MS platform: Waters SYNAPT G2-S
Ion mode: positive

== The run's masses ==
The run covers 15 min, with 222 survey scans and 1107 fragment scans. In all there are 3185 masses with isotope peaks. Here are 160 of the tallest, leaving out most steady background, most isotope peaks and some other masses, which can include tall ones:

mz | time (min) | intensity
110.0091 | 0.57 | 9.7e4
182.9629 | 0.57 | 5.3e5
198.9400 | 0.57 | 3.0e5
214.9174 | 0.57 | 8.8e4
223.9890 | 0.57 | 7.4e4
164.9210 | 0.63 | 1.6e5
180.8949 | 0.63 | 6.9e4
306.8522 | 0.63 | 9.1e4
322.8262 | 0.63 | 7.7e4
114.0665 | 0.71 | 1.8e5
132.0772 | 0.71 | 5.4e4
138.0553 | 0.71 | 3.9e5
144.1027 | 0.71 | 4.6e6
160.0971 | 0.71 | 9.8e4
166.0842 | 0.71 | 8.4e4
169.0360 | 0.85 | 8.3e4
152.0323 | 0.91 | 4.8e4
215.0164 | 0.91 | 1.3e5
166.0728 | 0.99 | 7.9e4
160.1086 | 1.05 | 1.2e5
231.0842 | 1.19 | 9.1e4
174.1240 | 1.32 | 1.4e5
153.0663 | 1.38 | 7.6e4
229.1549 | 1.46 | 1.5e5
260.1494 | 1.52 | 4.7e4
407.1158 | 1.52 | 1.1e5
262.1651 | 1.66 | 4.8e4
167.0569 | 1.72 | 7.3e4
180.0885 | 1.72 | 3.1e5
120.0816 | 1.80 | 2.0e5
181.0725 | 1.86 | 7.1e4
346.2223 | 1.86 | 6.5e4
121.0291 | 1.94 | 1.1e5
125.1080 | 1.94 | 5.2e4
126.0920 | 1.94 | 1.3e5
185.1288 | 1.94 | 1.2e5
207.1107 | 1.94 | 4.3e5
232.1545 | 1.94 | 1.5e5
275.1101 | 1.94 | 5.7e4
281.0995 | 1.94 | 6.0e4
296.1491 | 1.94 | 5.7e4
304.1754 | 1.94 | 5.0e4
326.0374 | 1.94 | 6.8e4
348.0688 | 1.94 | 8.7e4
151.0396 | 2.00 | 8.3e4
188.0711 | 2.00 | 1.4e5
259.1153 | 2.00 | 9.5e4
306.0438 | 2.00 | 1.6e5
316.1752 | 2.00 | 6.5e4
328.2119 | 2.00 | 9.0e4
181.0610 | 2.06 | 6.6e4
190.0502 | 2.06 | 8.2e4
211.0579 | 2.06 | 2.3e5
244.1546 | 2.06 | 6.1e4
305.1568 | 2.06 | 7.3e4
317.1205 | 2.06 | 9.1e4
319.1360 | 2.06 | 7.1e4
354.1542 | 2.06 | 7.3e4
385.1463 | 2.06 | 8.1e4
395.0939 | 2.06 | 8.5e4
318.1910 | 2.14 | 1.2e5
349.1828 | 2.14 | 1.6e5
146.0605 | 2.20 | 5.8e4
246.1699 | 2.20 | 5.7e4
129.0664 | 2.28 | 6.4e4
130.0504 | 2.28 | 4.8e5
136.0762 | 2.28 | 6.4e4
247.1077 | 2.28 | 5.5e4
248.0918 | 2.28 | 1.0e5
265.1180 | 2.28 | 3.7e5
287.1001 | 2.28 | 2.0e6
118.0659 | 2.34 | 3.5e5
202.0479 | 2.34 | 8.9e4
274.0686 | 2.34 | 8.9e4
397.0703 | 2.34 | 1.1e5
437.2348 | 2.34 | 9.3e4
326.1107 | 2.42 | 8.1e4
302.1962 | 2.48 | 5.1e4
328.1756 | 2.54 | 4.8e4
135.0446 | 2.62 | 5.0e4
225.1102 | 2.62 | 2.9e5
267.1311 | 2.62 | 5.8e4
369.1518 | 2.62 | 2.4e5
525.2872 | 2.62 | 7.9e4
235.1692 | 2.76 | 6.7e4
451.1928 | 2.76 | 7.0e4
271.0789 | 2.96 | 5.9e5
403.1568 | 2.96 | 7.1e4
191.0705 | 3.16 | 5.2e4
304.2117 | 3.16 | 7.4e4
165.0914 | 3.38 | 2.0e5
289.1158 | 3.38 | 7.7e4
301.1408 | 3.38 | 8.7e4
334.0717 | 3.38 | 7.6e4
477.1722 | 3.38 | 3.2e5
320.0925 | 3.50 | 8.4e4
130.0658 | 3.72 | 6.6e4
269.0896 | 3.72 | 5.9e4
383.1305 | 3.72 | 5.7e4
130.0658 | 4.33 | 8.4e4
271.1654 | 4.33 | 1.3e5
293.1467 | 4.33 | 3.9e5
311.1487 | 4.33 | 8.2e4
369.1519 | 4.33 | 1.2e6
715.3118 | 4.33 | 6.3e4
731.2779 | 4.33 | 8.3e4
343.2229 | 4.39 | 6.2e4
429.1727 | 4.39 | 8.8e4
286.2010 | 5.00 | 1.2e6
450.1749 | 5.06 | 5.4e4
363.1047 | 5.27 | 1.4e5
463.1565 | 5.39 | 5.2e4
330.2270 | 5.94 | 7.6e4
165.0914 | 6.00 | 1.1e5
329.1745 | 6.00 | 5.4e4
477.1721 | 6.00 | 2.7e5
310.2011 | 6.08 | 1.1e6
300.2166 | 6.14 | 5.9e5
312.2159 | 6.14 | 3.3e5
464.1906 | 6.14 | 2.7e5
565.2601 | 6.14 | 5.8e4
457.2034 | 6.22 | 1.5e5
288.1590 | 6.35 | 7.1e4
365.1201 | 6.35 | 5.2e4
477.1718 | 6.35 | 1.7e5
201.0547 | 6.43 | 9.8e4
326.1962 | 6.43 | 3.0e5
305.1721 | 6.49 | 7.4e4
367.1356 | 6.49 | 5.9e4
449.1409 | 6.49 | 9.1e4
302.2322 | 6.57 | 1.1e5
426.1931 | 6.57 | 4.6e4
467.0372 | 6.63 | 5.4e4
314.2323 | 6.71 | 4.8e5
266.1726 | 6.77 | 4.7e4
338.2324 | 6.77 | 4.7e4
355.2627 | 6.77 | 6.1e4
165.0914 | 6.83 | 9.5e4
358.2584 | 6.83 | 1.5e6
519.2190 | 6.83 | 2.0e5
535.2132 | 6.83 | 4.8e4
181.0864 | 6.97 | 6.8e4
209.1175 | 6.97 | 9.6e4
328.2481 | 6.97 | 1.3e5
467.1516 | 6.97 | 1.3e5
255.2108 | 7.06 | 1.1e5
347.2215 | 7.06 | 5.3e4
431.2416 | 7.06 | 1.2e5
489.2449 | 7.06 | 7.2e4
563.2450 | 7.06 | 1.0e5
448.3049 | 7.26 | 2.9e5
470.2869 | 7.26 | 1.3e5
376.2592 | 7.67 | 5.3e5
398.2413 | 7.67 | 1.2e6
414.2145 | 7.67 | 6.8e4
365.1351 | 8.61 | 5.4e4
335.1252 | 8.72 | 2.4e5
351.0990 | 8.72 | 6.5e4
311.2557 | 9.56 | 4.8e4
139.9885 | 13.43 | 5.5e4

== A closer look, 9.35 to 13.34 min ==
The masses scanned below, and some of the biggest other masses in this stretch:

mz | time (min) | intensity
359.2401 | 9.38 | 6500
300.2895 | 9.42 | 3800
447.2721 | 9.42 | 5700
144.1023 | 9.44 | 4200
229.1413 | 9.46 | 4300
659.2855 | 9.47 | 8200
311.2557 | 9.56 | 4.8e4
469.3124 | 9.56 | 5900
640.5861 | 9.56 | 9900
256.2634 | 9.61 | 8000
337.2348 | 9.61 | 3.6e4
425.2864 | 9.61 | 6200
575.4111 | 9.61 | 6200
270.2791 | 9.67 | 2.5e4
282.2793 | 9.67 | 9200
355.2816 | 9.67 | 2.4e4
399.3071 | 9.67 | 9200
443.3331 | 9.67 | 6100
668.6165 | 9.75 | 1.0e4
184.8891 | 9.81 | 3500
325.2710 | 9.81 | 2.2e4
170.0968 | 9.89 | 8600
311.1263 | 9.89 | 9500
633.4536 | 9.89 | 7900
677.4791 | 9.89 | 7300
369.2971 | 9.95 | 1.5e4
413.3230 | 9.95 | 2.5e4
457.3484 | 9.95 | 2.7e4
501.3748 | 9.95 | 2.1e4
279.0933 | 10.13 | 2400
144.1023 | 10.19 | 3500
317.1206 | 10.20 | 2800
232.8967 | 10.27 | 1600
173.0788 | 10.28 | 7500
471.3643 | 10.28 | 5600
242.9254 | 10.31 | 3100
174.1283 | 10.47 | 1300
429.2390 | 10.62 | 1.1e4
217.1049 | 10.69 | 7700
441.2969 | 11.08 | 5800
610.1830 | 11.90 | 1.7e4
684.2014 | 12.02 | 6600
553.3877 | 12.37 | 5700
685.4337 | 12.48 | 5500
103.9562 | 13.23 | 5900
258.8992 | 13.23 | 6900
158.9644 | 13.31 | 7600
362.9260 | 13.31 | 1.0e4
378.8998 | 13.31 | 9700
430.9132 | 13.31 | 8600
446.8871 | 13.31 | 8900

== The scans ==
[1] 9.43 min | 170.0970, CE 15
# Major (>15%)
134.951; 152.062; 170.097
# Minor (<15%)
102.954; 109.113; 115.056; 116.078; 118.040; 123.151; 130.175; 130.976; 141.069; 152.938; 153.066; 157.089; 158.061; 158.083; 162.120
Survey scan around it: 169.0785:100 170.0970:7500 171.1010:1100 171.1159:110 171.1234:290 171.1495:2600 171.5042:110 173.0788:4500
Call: Tentative composition C12H12N+. This scan alone may not settle the call.

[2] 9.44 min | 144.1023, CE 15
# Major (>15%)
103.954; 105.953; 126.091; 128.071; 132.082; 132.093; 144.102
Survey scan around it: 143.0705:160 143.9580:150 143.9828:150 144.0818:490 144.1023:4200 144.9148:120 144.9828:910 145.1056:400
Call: Ion formula C7H14NO2+; adduct and structure open. This scan alone may not settle the call. Some main peaks are unassigned, so the spectrum may be mixed.

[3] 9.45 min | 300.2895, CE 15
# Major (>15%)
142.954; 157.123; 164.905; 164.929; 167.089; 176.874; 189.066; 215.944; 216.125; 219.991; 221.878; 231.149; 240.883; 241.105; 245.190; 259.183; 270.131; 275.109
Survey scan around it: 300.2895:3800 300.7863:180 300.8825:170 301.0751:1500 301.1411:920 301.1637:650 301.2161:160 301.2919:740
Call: Tentative composition C18H38NO2+. Some main peaks are unassigned, so the spectrum may be mixed.

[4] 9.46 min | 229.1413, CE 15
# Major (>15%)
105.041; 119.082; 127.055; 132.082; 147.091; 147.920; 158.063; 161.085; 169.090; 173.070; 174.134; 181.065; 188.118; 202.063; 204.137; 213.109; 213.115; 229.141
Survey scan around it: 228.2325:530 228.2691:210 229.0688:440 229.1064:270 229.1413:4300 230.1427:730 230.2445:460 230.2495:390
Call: Formula: undetermined. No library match.

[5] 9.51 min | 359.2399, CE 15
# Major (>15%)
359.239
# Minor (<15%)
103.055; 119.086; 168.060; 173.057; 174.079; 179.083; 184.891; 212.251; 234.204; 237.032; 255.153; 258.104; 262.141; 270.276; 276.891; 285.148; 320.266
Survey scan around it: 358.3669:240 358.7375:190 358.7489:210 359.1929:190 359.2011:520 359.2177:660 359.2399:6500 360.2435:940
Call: Low-mass fragments fit 119.086 C9H11+, 103.055 C8H7+. Formula: undetermined. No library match.

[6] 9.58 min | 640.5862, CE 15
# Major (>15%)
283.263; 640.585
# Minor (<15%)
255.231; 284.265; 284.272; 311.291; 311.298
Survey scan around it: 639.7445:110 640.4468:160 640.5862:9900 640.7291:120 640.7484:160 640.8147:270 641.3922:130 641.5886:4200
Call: Tentative composition C39H78NO5+.
Peak assignments:
  255.231: C16H31O2+
  283.263: C18H35O2+
  640.585: precursor

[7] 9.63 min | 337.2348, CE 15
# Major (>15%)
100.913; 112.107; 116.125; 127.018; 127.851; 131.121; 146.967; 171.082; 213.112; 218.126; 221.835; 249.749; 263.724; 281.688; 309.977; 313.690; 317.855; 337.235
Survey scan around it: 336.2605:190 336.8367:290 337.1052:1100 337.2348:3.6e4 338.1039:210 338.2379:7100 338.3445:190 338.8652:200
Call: Tentative composition C18H34NaO4+. This ion alone may not settle the call. Some main peaks are unassigned, so the spectrum may be mixed.

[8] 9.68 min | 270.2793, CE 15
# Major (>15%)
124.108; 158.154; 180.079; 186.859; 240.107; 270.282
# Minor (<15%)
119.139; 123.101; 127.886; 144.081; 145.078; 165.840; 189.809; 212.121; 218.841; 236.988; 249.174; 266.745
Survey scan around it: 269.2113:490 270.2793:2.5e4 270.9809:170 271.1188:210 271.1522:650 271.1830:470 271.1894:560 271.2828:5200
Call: Ion formula C17H36NO+; adduct and structure open. This scan alone may not settle the call.

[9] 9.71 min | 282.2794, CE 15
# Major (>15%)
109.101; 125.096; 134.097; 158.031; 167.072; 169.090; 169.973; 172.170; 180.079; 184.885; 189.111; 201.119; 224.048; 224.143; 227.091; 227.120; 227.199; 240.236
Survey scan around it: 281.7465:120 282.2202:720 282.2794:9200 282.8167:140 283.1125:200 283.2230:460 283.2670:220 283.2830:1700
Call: Tentative composition C18H36NO+. Some main peaks are unassigned, so the spectrum may be mixed.

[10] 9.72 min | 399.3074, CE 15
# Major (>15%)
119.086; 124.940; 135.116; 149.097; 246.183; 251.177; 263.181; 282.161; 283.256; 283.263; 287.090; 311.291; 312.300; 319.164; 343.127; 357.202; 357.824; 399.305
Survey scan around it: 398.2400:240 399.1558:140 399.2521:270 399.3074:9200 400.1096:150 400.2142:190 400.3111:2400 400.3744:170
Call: Low-mass fragments fit 149.097 C10H13O+, 119.086 C9H11+. Formula: undetermined. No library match.

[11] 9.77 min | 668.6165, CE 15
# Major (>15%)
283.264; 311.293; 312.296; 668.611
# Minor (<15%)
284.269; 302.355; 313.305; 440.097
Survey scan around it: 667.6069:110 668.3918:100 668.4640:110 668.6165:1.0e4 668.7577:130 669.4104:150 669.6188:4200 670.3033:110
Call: Tentative composition C41H82NO5+.
Peak assignments:
  283.264: C18H35O2+
  311.293: C20H39O2+

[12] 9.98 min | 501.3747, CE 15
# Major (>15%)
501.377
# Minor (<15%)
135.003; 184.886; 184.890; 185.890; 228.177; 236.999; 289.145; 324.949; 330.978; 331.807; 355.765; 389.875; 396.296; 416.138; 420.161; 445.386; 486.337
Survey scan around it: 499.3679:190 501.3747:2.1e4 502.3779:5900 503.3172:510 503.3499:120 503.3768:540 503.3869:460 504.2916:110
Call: Tentative composition C26H54NaO7+. This ion alone may not settle the call.

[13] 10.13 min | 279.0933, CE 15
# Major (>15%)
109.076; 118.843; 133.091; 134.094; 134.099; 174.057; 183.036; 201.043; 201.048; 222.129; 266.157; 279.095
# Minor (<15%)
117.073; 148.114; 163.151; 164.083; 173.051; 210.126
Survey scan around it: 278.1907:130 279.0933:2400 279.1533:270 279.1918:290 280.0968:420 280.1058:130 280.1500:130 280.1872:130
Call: Ion formula C18H16OP+; adduct and structure open. This scan alone may not settle the call.

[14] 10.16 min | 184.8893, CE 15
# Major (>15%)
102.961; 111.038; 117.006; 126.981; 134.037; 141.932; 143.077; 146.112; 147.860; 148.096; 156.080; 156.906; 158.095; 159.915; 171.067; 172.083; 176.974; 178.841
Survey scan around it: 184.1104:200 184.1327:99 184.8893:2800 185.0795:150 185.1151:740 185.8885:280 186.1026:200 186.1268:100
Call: Formula: undetermined. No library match.

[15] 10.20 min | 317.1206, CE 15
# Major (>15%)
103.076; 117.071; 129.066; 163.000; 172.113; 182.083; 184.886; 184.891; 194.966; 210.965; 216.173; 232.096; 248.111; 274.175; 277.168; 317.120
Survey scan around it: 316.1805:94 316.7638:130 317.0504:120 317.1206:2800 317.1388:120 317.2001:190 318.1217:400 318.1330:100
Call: Low-mass fragments fit 117.071 C9H9+, 103.076 C5H11O2+. Formula: undetermined. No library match.

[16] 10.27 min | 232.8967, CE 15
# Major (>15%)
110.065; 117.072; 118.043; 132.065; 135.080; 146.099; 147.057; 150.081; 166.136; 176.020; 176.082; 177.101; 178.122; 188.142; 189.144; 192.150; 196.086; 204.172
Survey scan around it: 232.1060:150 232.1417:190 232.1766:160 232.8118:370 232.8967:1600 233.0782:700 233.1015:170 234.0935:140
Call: Formula: undetermined. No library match. The spectrum may be mixed.

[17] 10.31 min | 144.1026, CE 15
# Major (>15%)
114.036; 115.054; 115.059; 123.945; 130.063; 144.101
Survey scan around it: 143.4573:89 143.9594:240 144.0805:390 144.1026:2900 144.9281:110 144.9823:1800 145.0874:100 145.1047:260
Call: Tentative composition C7H14NO2+. Some main peaks are unassigned, so the spectrum may be mixed.

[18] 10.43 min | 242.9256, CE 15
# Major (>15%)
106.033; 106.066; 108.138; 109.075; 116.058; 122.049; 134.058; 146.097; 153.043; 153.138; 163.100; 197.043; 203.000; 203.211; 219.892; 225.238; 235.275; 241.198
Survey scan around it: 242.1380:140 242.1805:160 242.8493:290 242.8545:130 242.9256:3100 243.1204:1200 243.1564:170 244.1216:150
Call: Formula: undetermined. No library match. The spectrum may be mixed.

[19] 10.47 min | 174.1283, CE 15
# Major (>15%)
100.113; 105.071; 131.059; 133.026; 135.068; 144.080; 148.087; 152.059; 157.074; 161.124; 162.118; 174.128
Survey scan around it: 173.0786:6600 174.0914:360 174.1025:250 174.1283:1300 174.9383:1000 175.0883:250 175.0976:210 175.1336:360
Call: Tentative composition C12H16N+. This scan alone may not settle the call. Some main peaks are unassigned, so the spectrum may be mixed. The spectrum may be mixed.

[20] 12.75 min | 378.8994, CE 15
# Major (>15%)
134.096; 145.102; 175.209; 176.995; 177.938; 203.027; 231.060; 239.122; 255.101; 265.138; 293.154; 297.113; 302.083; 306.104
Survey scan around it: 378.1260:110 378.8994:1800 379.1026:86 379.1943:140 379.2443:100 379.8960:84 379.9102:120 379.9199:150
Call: Low-mass fragments fit 145.102 C11H13+, 134.096 C9H12N+. Formula: undetermined. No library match.

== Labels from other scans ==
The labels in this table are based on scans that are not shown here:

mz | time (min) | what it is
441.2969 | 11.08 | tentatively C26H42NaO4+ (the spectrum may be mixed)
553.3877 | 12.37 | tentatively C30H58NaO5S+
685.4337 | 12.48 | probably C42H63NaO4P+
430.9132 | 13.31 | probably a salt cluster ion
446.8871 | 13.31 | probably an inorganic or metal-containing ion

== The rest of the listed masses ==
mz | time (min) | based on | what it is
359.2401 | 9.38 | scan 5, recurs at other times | unassigned (perhaps background, or a peak's tail)
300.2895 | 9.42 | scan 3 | tentatively C18H38NO2+ (the spectrum may be mixed)
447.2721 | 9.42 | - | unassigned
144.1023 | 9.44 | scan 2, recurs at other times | probably C7H14NO2+ (the spectrum may be mixed) (perhaps background, or a peak's tail)
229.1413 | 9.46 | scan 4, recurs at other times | unassigned (perhaps background, or a peak's tail)
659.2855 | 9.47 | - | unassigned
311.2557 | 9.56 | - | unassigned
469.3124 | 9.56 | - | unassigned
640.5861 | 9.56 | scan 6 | tentatively C39H78NO5+
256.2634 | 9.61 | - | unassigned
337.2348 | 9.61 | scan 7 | tentatively C18H34NaO4+ (the spectrum may be mixed)
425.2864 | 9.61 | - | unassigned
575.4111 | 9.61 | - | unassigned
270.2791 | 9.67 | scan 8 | probably C17H36NO+
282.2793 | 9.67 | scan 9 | tentatively C18H36NO+ (the spectrum may be mixed)
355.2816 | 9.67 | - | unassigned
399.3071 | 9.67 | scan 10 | unassigned
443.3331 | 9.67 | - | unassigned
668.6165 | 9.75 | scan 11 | tentatively C41H82NO5+
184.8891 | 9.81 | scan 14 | unassigned
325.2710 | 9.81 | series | probably a PEG-type polymer or detergent, one of a series with steps of C2H4O
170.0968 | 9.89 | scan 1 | tentatively C12H12N+
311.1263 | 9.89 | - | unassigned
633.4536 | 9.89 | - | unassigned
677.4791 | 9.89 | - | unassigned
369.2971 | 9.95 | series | probably a PEG-type polymer or detergent, one of a series with steps of C2H4O
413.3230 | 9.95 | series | probably a PEG-type polymer or detergent, one of a series with steps of C2H4O
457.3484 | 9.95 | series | probably a PEG-type polymer or detergent, one of a series with steps of C2H4O
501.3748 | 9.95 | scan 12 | tentatively C26H54NaO7+, in a PEG-type series, so probably a contaminant
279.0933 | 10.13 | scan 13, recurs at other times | probably C18H16OP+ (perhaps background, or a peak's tail)
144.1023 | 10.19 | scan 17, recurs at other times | tentatively C7H14NO2+ (the spectrum may be mixed) (perhaps background, or a peak's tail)
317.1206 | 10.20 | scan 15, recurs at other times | unassigned (perhaps background, or a peak's tail)
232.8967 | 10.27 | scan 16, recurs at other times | unassigned (perhaps background, or a peak's tail)
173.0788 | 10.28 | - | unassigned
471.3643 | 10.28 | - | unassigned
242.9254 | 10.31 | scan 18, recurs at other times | unassigned (perhaps background, or a peak's tail)
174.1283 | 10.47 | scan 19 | tentatively C12H16N+ (the spectrum may be mixed)
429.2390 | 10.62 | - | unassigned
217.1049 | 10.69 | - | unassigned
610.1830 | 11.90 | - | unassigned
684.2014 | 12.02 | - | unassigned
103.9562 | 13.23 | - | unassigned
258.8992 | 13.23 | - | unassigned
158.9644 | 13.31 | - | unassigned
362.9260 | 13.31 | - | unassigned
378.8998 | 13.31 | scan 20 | unassigned